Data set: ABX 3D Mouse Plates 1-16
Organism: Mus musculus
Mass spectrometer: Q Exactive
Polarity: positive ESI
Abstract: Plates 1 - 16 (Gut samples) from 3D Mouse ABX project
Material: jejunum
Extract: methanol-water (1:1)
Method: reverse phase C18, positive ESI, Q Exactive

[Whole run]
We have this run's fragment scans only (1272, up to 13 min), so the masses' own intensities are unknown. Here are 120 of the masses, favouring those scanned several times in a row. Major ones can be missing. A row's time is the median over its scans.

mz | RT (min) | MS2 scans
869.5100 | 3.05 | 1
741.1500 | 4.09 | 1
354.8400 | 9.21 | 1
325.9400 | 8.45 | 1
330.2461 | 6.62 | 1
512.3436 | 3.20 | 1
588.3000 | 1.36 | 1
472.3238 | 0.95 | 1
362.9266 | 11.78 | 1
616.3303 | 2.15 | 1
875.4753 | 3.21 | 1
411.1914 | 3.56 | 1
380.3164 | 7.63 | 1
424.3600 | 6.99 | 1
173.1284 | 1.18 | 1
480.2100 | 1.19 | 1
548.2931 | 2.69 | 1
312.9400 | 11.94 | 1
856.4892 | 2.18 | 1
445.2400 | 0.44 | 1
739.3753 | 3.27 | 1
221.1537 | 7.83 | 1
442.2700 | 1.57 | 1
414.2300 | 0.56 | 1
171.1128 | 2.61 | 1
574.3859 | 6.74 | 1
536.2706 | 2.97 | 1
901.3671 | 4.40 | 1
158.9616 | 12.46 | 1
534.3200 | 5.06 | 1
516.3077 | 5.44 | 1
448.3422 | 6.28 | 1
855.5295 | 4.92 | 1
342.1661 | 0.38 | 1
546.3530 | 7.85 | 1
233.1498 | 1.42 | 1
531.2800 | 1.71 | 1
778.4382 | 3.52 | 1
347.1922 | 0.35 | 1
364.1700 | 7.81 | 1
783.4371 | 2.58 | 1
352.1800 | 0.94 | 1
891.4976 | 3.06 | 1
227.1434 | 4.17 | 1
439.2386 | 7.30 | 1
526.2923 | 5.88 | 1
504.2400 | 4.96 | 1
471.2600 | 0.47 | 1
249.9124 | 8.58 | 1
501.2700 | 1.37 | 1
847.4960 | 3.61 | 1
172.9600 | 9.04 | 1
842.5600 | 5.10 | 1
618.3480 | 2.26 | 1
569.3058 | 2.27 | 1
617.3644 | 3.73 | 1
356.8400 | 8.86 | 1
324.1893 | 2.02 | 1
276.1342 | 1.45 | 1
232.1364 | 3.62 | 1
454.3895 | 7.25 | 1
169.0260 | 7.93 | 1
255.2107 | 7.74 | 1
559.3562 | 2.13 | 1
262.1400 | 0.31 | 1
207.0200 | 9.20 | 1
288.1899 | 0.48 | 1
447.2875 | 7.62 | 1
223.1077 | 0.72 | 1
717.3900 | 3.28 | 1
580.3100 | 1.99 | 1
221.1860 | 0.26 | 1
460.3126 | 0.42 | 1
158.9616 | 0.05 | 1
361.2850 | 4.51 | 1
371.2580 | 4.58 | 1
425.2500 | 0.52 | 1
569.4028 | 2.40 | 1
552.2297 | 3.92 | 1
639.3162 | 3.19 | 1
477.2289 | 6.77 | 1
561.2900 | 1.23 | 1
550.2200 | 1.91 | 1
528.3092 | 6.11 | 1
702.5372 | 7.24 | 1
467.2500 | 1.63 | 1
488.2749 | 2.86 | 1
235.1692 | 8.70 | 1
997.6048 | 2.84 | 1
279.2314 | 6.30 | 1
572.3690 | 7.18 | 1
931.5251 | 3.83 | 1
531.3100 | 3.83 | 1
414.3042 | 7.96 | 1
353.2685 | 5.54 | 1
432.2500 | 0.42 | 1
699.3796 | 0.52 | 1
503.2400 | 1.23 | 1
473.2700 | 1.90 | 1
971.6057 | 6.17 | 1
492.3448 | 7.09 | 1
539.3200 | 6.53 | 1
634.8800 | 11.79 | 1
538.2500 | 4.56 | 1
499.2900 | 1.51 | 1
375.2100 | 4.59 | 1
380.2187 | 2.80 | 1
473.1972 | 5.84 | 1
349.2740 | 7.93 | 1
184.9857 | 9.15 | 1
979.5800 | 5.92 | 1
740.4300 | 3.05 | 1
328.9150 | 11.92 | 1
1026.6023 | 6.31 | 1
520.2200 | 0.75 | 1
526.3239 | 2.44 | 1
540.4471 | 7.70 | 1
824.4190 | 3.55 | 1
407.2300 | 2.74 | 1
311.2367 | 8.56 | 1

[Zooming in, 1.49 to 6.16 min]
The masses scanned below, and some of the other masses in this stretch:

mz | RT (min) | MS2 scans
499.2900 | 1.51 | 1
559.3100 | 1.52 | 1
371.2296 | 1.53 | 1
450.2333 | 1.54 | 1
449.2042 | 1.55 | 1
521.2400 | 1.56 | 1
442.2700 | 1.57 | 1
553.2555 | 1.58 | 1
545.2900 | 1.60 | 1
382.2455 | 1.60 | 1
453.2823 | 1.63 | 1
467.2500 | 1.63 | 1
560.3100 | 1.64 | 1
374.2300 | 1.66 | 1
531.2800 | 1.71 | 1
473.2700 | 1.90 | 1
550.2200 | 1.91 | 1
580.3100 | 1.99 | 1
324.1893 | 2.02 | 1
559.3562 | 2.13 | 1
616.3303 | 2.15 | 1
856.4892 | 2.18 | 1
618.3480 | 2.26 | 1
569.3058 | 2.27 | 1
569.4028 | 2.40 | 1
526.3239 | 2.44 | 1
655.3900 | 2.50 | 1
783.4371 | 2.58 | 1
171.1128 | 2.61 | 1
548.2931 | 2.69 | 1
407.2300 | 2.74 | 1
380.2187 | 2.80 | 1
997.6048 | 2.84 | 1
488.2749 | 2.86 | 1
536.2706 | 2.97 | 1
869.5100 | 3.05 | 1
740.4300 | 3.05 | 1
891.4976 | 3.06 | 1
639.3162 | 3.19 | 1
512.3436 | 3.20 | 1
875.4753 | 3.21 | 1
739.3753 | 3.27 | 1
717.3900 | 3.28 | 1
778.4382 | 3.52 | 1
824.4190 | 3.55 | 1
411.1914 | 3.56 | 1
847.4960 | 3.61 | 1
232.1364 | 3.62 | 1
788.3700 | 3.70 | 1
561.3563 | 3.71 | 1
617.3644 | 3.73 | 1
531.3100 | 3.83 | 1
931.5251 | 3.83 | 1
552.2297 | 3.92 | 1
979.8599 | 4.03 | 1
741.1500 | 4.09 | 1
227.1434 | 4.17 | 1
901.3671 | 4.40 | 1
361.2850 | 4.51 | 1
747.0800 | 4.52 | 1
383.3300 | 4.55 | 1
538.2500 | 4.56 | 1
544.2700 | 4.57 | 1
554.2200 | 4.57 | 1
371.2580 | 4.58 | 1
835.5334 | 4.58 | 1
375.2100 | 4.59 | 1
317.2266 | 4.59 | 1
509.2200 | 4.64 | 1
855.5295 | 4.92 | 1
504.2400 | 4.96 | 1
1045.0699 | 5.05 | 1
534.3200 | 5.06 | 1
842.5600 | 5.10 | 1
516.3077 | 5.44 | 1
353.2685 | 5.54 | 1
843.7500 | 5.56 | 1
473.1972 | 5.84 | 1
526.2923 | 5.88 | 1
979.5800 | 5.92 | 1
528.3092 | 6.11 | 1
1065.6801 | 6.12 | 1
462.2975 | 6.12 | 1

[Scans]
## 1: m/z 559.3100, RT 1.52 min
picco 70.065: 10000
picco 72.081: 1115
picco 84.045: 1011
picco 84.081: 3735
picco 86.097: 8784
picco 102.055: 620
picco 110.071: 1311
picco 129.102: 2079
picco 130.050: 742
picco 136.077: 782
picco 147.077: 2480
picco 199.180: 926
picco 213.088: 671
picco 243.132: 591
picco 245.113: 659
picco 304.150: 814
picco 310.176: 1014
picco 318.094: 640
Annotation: Ion formula probably C24H43N6O9+. Confidence 0.67.
Assigned peaks: m/z 318.094 C11H16N3O8+ | m/z 310.176 C15H24N3O4+ | m/z 304.150 C12H22N3O6+ | m/z 245.113 C10H17N2O5+ | m/z 199.180 C11H23N2O+ | m/z 147.077 C5H11N2O3+ | m/z 130.050 C5H8NO3+ | m/z 110.071 C5H8N3+ | m/z 102.055 C4H8NO2+ | m/z 86.097 C5H12N+ | m/z 84.081 C5H10N+ | m/z 84.045 C4H6NO+ | m/z 72.081 C4H10N+ | m/z 70.065 C4H8N+

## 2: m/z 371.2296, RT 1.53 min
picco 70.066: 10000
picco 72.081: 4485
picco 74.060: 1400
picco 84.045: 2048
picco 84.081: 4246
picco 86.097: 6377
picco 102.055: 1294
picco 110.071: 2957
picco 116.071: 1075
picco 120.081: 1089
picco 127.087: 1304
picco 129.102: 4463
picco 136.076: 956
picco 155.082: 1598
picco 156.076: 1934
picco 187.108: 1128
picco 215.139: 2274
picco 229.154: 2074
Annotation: Ion C17H31N4O5+, likely [M+H]+ of C17H30N4O5; structure open. This scan alone may not settle the call. Confidence 0.81.
Assigned peaks: m/z 229.154 C11H21N2O3+ | m/z 215.139 C10H19N2O3+ | m/z 187.108 C8H15N2O3+ | m/z 156.076 C6H10N3O2+ | m/z 155.082 C7H11N2O2+ | m/z 136.076 C8H10NO+ | m/z 127.087 C6H11N2O+ | m/z 120.081 C8H10N+ | m/z 116.071 C5H10NO2+ | m/z 110.071 C5H8N3+ | m/z 102.055 C4H8NO2+ | m/z 86.097 C5H12N+ | m/z 84.081 C5H10N+ | m/z 84.045 C4H6NO+ | m/z 74.060 C3H8NO+ | m/z 72.081 C4H10N+ | m/z 70.066 C4H8N+

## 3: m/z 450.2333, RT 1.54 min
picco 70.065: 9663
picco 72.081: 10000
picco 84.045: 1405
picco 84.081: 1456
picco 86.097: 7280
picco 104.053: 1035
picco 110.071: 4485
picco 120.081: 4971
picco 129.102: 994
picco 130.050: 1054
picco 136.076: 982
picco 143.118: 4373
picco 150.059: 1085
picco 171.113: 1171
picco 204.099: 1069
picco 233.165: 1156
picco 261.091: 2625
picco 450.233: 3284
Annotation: Ion formula probably C19H33N5NaO6+. Another ion of the same compound would help confirm this. Confidence 0.58.
Assigned peaks: m/z 450.233 C19H33N5NaO6+ (precursor) | m/z 233.165 C14H21N2O+ | m/z 171.113 C8H15N2O2+ | m/z 143.118 C7H15N2O+ | m/z 136.076 C8H10NO+ | m/z 130.050 C5H8NO3+ | m/z 120.081 C8H10N+ | m/z 110.071 C5H8N3+ | m/z 86.097 C5H12N+ | m/z 84.081 C5H10N+ | m/z 84.045 C4H6NO+ | m/z 72.081 C4H10N+ | m/z 70.065 C4H8N+

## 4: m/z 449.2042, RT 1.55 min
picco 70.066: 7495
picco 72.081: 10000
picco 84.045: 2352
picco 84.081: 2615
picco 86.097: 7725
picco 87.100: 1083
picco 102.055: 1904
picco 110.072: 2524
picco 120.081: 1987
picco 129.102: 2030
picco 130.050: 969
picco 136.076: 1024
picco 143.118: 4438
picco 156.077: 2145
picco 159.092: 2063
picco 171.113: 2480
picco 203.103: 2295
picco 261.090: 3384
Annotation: Ion formula probably C18H33N4O7S+. This scan alone may not settle the call. Confidence 0.74.
Assigned peaks: m/z 261.090 C10H17N2O4S+ | m/z 203.103 C8H15N2O4+ | m/z 171.113 C8H15N2O2+ | m/z 159.092 C10H11N2+ | m/z 156.077 C6H10N3O2+ | m/z 143.118 C7H15N2O+ | m/z 136.076 C8H10NO+ | m/z 130.050 C5H8NO3+ | m/z 120.081 C8H10N+ | m/z 110.072 C5H8N3+ | m/z 102.055 C4H8NO2+ | m/z 86.097 C5H12N+ | m/z 84.081 C5H10N+ | m/z 84.045 C4H6NO+ | m/z 72.081 C4H10N+ | m/z 70.066 C4H8N+

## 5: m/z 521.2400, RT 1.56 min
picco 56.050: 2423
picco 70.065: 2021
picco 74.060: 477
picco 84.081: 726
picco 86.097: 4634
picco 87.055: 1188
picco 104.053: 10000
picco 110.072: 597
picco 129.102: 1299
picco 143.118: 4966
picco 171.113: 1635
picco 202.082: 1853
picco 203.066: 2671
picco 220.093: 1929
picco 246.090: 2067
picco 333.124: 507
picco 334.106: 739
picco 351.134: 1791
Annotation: Ion C20H37N6O8S+, likely [M+H]+ of C20H36N6O8S; structure open. Confidence 0.78.
Assigned peaks: m/z 351.134 C12H23N4O6S+ | m/z 334.106 C12H20N3O6S+ | m/z 246.090 C9H16N3O3S+ | m/z 220.093 C7H14N3O5+ | m/z 203.066 C7H11N2O5+ | m/z 202.082 C7H12N3O4+ | m/z 171.113 C8H15N2O2+ | m/z 143.118 C7H15N2O+ | m/z 110.072 C5H8N3+ | m/z 104.053 C4H10NS+ | m/z 87.055 C3H7N2O+ | m/z 86.097 C5H12N+ | m/z 84.081 C5H10N+ | m/z 74.060 C3H8NO+ | m/z 70.065 C4H8N+ | m/z 56.050 C3H6N+

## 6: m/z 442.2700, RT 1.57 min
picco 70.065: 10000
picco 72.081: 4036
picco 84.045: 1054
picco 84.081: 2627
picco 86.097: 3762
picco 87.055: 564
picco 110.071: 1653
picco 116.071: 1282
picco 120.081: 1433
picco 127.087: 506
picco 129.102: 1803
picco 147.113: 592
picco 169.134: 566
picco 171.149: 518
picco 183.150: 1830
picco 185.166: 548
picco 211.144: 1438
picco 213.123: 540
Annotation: Tentative formulas, best first: C25H36N3O4+, score 0.63. If right, neutral C25H35N3O4, [M+H]+. If C25H36N3O4+: fragments: 213.123 C10H17N2O3+, 211.144 C11H19N2O2+, 185.166 C10H21N2O+, 183.150 C10H19N2O+, 171.149 C9H19N2O+, 169.134 C9H17N2O+, 147.113 C6H15N2O2+, 127.087 C6H11N2O+, 120.081 C8H10N+, 116.071 C5H10NO2+, 110.071 C5H8N3+, 87.055 C3H7N2O+, 86.097 C5H12N+, 84.081 C5H10N+, 84.045 C4H6NO+, 72.081 C4H10N+, 70.065 C4H8N+.

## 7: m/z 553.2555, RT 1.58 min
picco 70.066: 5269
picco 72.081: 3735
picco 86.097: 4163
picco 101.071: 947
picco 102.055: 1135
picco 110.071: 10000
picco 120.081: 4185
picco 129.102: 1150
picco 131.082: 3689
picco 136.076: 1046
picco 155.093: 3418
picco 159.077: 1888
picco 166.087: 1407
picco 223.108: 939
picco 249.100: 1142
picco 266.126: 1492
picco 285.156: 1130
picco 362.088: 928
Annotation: Ion C23H37N8O6S+, likely [M+H-H2O]+ of C23H38N8O7S; structure open. This scan alone may not settle the call. Confidence 0.77.
Candidates for C23H38N8O7S [M+H-H2O]+, with the chance of each: CSCCC(NC(=O)C(Cc1cnc[nH]1)NC(=O)C(CCC(N)=O)NC(=O)CNC(=O)C(N)C(C)C)C(=O)O (in silico) (0.06) | CSCCC(NC(=O)C(NC(=O)CNC(=O)C(CCC(N)=O)NC(=O)C(N)Cc1cnc[nH]1)C(C)C)C(=O)O (0.05) | none of these (0.89)
Assigned peaks: m/z 362.088 C10H16N7O6S+ | m/z 285.156 C12H21N4O4+ | m/z 266.126 C11H16N5O3+ | m/z 159.077 C6H11N2O3+ | m/z 155.093 C6H11N4O+ | m/z 136.076 C8H10NO+ | m/z 131.082 C5H11N2O2+ | m/z 120.081 C8H10N+ | m/z 110.071 C5H8N3+ | m/z 102.055 C4H8NO2+ | m/z 101.071 C4H9N2O+ | m/z 86.097 C5H12N+ | m/z 72.081 C4H10N+ | m/z 70.066 C4H8N+

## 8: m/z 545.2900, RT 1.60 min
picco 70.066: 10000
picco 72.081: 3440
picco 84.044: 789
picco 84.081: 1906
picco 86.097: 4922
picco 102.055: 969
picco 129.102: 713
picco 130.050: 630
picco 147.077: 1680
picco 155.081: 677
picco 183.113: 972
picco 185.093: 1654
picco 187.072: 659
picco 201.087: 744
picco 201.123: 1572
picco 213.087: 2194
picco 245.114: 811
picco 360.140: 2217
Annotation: By mass alone: 130.050 C5H8NO3+, 102.055 C4H8NO2+, 86.097 C5H12N+, 84.081 C5H10N+, 84.044 C4H6NO+, 72.081 C4H10N+, 70.066 C4H8N+.

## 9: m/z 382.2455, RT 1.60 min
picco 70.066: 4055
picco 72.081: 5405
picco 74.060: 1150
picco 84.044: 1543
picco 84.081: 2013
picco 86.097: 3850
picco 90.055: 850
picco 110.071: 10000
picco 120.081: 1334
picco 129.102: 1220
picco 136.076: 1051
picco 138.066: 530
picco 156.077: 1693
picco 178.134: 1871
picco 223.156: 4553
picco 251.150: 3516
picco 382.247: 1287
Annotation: [M+H]+ of C18H31N5O4; a weak lead is CCC(C)C(NC(=O)C(Cc1cnc[nH]1)NC(=O)C(N)CC(C)C)C(=O)O or something close to it. Confidence 0.52.
Assigned peaks: m/z 382.247 C18H32N5O4+ (precursor) | m/z 251.150 C12H19N4O2+ | m/z 223.156 C11H19N4O+ | m/z 178.134 C10H16N3+ | m/z 156.077 C6H10N3O2+ | m/z 138.066 C6H8N3O+ | m/z 136.076 C8H10NO+ | m/z 120.081 C8H10N+ | m/z 110.071 C5H8N3+ | m/z 90.055 C3H8NO2+ | m/z 86.097 C5H12N+ | m/z 84.081 C5H10N+ | m/z 84.044 C4H6NO+ | m/z 74.060 C3H8NO+ | m/z 72.081 C4H10N+ | m/z 70.066 C4H8N+

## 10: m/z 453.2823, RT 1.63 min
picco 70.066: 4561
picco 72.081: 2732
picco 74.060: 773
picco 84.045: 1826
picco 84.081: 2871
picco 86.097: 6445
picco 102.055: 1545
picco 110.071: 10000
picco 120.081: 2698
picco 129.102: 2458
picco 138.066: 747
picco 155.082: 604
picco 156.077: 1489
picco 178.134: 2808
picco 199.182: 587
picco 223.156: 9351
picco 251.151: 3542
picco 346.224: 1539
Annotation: By mass alone: 156.077 C6H10N3O2+, 138.066 C6H8N3O+, 120.081 C8H10N+, 110.071 C5H8N3+, 102.055 C4H8NO2+, 86.097 C5H12N+, 84.081 C5H10N+, 84.045 C4H6NO+, 74.060 C3H8NO+, 72.081 C4H10N+, 70.066 C4H8N+. Tentative formulas, best first: C21H37N6O5+, score 0.16.

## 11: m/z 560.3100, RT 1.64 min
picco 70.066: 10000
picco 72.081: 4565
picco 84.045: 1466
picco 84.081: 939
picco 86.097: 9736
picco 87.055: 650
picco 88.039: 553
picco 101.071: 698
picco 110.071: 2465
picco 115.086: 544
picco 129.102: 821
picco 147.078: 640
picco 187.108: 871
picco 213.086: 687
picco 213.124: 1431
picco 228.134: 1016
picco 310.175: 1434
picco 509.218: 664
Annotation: By mass alone: 115.086 C5H11N2O+, 110.071 C5H8N3+, 101.071 C4H9N2O+, 88.039 C3H6NO2+, 87.055 C3H7N2O+, 86.097 C5H12N+, 84.081 C5H10N+, 84.045 C4H6NO+, 72.081 C4H10N+, 70.066 C4H8N+.

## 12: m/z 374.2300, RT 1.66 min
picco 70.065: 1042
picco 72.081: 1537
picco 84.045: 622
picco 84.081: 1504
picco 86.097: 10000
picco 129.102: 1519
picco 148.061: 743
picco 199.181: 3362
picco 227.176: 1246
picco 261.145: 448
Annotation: [M+H]+ of C17H31N3O6; a weak lead is Ile-Ile-Glu, CCC(C)C(N)C(=O)NC(C(=O)NC(CCC(=O)O)C(=O)O)C(C)CC or something close to it. Confidence 0.51.
Candidates for C17H31N3O6 [M+H]+, with the chance of each: Ile-Ile-Glu, CCC(C)C(N)C(=O)NC(C(=O)NC(CCC(=O)O)C(=O)O)C(C)CC (0.16) | Leu-Leu-Glu, CC(C)CC(N)C(=O)NC(CC(C)C)C(=O)NC(CCC(=O)O)C(=O)O (0.10) | Ile-Leu-Glu, CCC(C)C(N)C(=O)NC(CC(C)C)C(=O)NC(CCC(=O)O)C(=O)O (0.07) | Leu-Ile-Glu, CCC(C)C(NC(=O)C(N)CC(C)C)C(=O)NC(CCC(=O)O)C(=O)O (0.05) | none of these (0.62)
Assigned peaks: m/z 261.145 C11H21N2O5+ | m/z 227.176 C12H23N2O2+ | m/z 199.181 C11H23N2O+ | m/z 148.061 C5H10NO4+ | m/z 86.097 C5H12N+ | m/z 84.081 C5H10N+ | m/z 84.045 C4H6NO+ | m/z 72.081 C4H10N+ | m/z 70.065 C4H8N+

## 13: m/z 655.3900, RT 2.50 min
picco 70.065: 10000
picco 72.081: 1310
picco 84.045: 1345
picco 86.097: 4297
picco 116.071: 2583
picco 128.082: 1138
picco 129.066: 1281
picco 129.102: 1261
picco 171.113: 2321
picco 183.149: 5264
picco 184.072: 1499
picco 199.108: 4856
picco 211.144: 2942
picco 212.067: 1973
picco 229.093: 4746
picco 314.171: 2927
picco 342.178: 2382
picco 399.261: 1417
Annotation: By mass alone: 171.113 C8H15N2O2+, 129.066 C5H9N2O2+, 128.082 C5H10N3O+, 116.071 C5H10NO2+, 86.097 C5H12N+, 84.045 C4H6NO+, 72.081 C4H10N+, 70.065 C4H8N+.

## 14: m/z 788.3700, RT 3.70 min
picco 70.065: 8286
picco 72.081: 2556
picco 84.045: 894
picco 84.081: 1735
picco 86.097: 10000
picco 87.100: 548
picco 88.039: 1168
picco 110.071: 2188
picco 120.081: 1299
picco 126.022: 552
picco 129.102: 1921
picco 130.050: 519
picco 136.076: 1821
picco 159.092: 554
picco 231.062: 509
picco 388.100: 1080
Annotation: By mass alone: 159.092 C10H11N2+, 136.076 C8H10NO+, 130.050 C5H8NO3+, 120.081 C8H10N+, 110.071 C5H8N3+, 88.039 C3H6NO2+, 86.097 C5H12N+, 84.081 C5H10N+, 84.045 C4H6NO+, 72.081 C4H10N+, 70.065 C4H8N+.

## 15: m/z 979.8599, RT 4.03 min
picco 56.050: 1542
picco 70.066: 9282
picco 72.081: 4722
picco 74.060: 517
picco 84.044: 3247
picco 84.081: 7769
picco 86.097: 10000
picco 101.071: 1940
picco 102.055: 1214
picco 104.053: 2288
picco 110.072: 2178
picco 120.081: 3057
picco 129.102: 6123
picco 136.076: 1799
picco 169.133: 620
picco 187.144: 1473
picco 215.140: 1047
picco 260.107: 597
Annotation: By mass alone: 136.076 C8H10NO+, 120.081 C8H10N+, 110.072 C5H8N3+, 102.055 C4H8NO2+, 101.071 C4H9N2O+, 86.097 C5H12N+, 84.081 C5H10N+, 84.044 C4H6NO+, 74.060 C3H8NO+, 72.081 C4H10N+, 70.066 C4H8N+, 56.050 C3H6N+.

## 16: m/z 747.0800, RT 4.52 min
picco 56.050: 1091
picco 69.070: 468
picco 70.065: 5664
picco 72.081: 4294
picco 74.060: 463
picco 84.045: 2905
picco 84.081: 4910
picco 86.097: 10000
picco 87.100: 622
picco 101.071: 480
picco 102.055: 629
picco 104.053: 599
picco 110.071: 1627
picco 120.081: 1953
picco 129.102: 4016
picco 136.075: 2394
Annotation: By mass alone: 120.081 C8H10N+, 110.071 C5H8N3+, 102.055 C4H8NO2+, 86.097 C5H12N+, 84.081 C5H10N+, 84.045 C4H6NO+, 72.081 C4H10N+, 70.065 C4H8N+, 56.050 C3H6N+.

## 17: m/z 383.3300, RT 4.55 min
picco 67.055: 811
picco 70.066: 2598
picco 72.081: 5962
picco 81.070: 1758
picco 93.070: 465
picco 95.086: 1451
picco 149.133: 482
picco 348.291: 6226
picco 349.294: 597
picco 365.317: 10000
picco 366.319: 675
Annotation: By mass alone: 95.086 C7H11+, 81.070 C6H9+, 72.081 C4H10N+, 70.066 C4H8N+, 67.055 C5H7+.

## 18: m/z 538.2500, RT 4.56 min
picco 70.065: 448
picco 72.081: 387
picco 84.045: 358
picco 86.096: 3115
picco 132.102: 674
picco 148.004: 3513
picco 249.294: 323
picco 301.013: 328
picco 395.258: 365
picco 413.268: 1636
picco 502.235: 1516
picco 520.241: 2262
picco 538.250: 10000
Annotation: Losses from the precursor: H2O to 520.241. By mass alone: 132.102 C6H14NO2+, 86.096 C5H12N+, 84.045 C4H6NO+, 72.081 C4H10N+, 70.065 C4H8N+.

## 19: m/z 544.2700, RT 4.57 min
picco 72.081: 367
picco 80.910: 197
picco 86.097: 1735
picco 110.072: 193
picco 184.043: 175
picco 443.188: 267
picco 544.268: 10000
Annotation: By mass alone: 110.072 C5H8N3+, 86.097 C5H12N+, 72.081 C4H10N+.

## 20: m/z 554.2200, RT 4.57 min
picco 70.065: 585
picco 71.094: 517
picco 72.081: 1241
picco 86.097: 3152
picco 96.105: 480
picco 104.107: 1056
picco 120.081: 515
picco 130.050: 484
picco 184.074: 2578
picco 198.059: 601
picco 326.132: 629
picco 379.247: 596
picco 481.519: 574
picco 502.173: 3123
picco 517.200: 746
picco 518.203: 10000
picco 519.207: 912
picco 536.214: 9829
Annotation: By mass alone: 120.081 C8H10N+, 104.107 C5H14NO+, 86.097 C5H12N+, 72.081 C4H10N+, 70.065 C4H8N+.

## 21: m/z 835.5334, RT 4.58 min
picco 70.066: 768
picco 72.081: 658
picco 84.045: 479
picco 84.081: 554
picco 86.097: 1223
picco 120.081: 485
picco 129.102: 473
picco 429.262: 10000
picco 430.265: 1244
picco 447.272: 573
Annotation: By mass alone: 86.097 C5H12N+, 84.081 C5H10N+, 72.081 C4H10N+, 70.066 C4H8N+.

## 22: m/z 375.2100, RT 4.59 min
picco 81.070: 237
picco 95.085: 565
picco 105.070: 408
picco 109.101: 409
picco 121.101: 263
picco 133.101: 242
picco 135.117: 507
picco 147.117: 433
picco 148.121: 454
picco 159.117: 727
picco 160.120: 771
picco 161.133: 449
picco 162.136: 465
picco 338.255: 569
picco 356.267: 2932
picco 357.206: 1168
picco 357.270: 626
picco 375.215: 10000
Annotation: By mass alone: 161.133 C12H17+, 159.117 C12H15+, 147.117 C11H15+, 135.117 C10H15+, 133.101 C10H13+, 121.101 C9H13+, 109.101 C8H13+, 105.070 C8H9+, 95.085 C7H11+, 81.070 C6H9+.

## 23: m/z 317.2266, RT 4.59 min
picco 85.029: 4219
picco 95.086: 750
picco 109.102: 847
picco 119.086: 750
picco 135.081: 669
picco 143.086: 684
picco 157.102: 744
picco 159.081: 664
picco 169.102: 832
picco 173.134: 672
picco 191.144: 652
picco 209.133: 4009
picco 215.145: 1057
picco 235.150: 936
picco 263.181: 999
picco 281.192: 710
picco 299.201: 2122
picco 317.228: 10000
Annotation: Ion formula probably C24H29+. This scan alone may not settle the call.

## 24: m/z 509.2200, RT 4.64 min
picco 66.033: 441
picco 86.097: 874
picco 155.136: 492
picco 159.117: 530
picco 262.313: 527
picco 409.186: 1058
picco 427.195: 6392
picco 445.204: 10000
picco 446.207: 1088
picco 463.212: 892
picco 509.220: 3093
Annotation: Losses from the precursor: CH2O2 + H2O to 445.204. By mass alone: 159.117 C12H15+, 86.097 C5H12N+.

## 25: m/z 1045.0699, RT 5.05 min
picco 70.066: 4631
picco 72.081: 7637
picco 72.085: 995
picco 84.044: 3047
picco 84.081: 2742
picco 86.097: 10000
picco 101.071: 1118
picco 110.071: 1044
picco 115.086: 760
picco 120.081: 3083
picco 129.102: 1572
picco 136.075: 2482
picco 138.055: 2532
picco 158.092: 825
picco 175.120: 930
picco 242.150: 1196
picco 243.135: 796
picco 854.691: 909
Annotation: By mass alone: 158.092 C6H12N3O2+, 120.081 C8H10N+, 115.086 C5H11N2O+, 110.071 C5H8N3+, 101.071 C4H9N2O+, 86.097 C5H12N+, 84.081 C5H10N+, 84.044 C4H6NO+, 72.081 C4H10N+, 70.066 C4H8N+.

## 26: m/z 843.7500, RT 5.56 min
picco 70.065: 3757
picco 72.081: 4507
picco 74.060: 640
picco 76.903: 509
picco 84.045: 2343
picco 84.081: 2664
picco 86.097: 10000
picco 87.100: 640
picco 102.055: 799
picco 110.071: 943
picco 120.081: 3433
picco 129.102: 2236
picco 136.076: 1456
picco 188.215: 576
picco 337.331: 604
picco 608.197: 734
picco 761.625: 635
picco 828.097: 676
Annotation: By mass alone: 136.076 C8H10NO+, 120.081 C8H10N+, 110.071 C5H8N3+, 102.055 C4H8NO2+, 86.097 C5H12N+, 84.081 C5H10N+, 84.045 C4H6NO+, 74.060 C3H8NO+, 72.081 C4H10N+, 70.065 C4H8N+.

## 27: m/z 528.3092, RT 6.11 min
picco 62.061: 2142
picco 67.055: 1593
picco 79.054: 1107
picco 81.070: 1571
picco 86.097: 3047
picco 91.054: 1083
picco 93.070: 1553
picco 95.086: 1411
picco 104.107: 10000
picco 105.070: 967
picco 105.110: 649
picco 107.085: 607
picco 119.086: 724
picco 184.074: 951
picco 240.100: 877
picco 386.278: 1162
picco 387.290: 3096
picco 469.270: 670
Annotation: Ion formula probably C27H47NO7P+. Confidence 0.65.
Assigned peaks: m/z 387.290 C25H39O3+ | m/z 240.100 C8H19NO5P+ | m/z 184.074 C5H15NO4P+ | m/z 119.086 C9H11+ | m/z 107.085 C8H11+ | m/z 105.070 C8H9+ | m/z 104.107 C5H14NO+ | m/z 95.086 C7H11+ | m/z 93.070 C7H9+ | m/z 91.054 C7H7+ | m/z 86.097 C5H12N+ | m/z 81.070 C6H9+ | m/z 79.054 C6H7+ | m/z 67.055 C5H7+ | m/z 62.061 C2H8NO+

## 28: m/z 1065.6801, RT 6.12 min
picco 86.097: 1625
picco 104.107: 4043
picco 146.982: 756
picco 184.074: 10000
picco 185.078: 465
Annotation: Probably LPC 18:1, C26H52NO7P, as [2M+Na]+. Another ion of the same compound would help confirm this. Confidence 0.80.
Assigned peaks: m/z 146.982 C2H5NaO4P+ | m/z 104.107 C5H14NO+ | m/z 86.097 C5H12N+

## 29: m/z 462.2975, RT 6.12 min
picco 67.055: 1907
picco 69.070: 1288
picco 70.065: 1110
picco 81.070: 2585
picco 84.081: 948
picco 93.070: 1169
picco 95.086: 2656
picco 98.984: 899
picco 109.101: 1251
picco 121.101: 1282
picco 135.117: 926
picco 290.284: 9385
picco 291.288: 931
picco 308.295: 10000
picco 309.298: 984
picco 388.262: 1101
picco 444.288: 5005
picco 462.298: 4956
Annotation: Probably LPE O-18:3, C23H44NO6P, as [M+H]+. Confidence 0.85.
Assigned peaks: m/z 462.298 C23H45NO6P+ (precursor) | m/z 444.288 C23H43NO5P+ (H2O lost) | m/z 388.262 C20H39NO4P+ (C3H6O2 lost) | m/z 308.295 C20H38NO+ | m/z 290.284 C20H36N+ | m/z 135.117 C10H15+ | m/z 121.101 C9H13+ | m/z 109.101 C8H13+ | m/z 98.984 H4O4P+ | m/z 95.086 C7H11+ | m/z 93.070 C7H9+ | m/z 84.081 C5H10N+ | m/z 81.070 C6H9+ | m/z 70.065 C4H8N+ | m/z 69.070 C5H9+ | m/z 67.055 C5H7+

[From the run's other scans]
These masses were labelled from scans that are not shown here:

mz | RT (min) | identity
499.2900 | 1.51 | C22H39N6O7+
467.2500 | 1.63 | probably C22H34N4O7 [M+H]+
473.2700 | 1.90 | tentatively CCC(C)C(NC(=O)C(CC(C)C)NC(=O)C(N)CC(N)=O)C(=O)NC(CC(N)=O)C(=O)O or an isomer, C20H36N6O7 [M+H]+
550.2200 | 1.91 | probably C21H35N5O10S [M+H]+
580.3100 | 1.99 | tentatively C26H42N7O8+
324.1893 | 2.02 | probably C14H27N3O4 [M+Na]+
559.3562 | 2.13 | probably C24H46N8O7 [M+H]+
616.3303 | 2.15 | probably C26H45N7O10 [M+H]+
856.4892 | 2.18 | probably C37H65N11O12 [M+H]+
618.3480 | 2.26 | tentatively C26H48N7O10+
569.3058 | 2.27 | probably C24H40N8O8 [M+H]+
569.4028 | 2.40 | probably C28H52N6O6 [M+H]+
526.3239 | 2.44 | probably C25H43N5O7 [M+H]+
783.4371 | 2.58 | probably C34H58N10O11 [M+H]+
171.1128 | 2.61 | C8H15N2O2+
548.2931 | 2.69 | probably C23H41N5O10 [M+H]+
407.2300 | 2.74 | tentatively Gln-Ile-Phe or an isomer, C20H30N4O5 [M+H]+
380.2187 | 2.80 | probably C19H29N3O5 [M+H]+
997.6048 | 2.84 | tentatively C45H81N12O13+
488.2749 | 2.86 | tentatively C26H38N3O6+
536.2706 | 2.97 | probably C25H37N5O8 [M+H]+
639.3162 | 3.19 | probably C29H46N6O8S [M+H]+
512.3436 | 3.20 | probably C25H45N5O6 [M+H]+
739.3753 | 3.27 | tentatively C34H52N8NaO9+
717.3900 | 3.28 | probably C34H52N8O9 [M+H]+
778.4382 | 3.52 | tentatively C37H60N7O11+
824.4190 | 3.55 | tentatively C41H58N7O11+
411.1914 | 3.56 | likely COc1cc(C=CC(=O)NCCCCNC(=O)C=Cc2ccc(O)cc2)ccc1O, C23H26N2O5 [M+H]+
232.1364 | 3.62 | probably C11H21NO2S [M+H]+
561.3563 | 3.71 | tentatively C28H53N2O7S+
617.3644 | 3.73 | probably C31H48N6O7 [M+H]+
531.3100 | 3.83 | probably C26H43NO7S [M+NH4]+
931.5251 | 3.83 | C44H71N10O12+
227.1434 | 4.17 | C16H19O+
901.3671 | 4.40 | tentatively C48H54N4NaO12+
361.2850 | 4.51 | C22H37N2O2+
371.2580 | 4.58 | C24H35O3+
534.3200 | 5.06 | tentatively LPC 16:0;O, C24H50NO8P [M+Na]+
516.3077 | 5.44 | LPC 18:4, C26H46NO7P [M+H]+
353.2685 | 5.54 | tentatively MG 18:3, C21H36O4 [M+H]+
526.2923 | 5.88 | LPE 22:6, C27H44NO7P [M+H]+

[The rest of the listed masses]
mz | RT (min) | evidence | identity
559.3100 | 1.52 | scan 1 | tentatively C24H43N6O9+
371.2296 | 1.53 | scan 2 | probably C17H30N4O5 [M+H]+
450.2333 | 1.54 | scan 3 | tentatively C19H33N5NaO6+
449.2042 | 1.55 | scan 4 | tentatively C18H33N4O7S+
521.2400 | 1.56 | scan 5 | probably C20H36N6O8S [M+H]+
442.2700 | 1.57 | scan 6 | no label
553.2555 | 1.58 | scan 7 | probably C23H38N8O7S [M+H-H2O]+
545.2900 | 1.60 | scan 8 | no label
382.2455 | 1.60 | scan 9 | tentatively CCC(C)C(NC(=O)C(Cc1cnc[nH]1)NC(=O)C(N)CC(C)C)C(=O)O or an isomer, C18H31N5O4 [M+H]+
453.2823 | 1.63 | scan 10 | no label
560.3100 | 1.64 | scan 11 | no label
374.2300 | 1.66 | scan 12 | tentatively Ile-Ile-Glu or an isomer, C17H31N3O6 [M+H]+
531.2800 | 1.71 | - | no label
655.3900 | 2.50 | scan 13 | no label
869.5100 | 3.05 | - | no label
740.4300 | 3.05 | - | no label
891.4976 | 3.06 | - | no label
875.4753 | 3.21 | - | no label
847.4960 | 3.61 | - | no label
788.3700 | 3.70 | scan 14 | no label
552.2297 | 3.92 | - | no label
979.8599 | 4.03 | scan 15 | no label
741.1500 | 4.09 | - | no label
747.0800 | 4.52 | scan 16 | no label
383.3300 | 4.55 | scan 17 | no label
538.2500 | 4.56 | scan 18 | no label
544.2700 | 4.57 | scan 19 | no label
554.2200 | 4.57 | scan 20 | no label
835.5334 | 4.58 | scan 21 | no label
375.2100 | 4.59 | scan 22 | no label
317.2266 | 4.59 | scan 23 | tentatively C24H29+
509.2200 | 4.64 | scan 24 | no label
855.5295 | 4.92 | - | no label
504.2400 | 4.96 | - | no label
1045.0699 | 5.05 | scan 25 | no label
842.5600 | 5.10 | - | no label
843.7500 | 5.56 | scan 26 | no label
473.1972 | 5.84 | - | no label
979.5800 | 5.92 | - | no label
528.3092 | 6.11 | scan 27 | tentatively C27H47NO7P+
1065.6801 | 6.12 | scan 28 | likely LPC 18:1, C26H52NO7P [2M+Na]+
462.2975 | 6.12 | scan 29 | likely LPE O-18:3, C23H44NO6P [M+H]+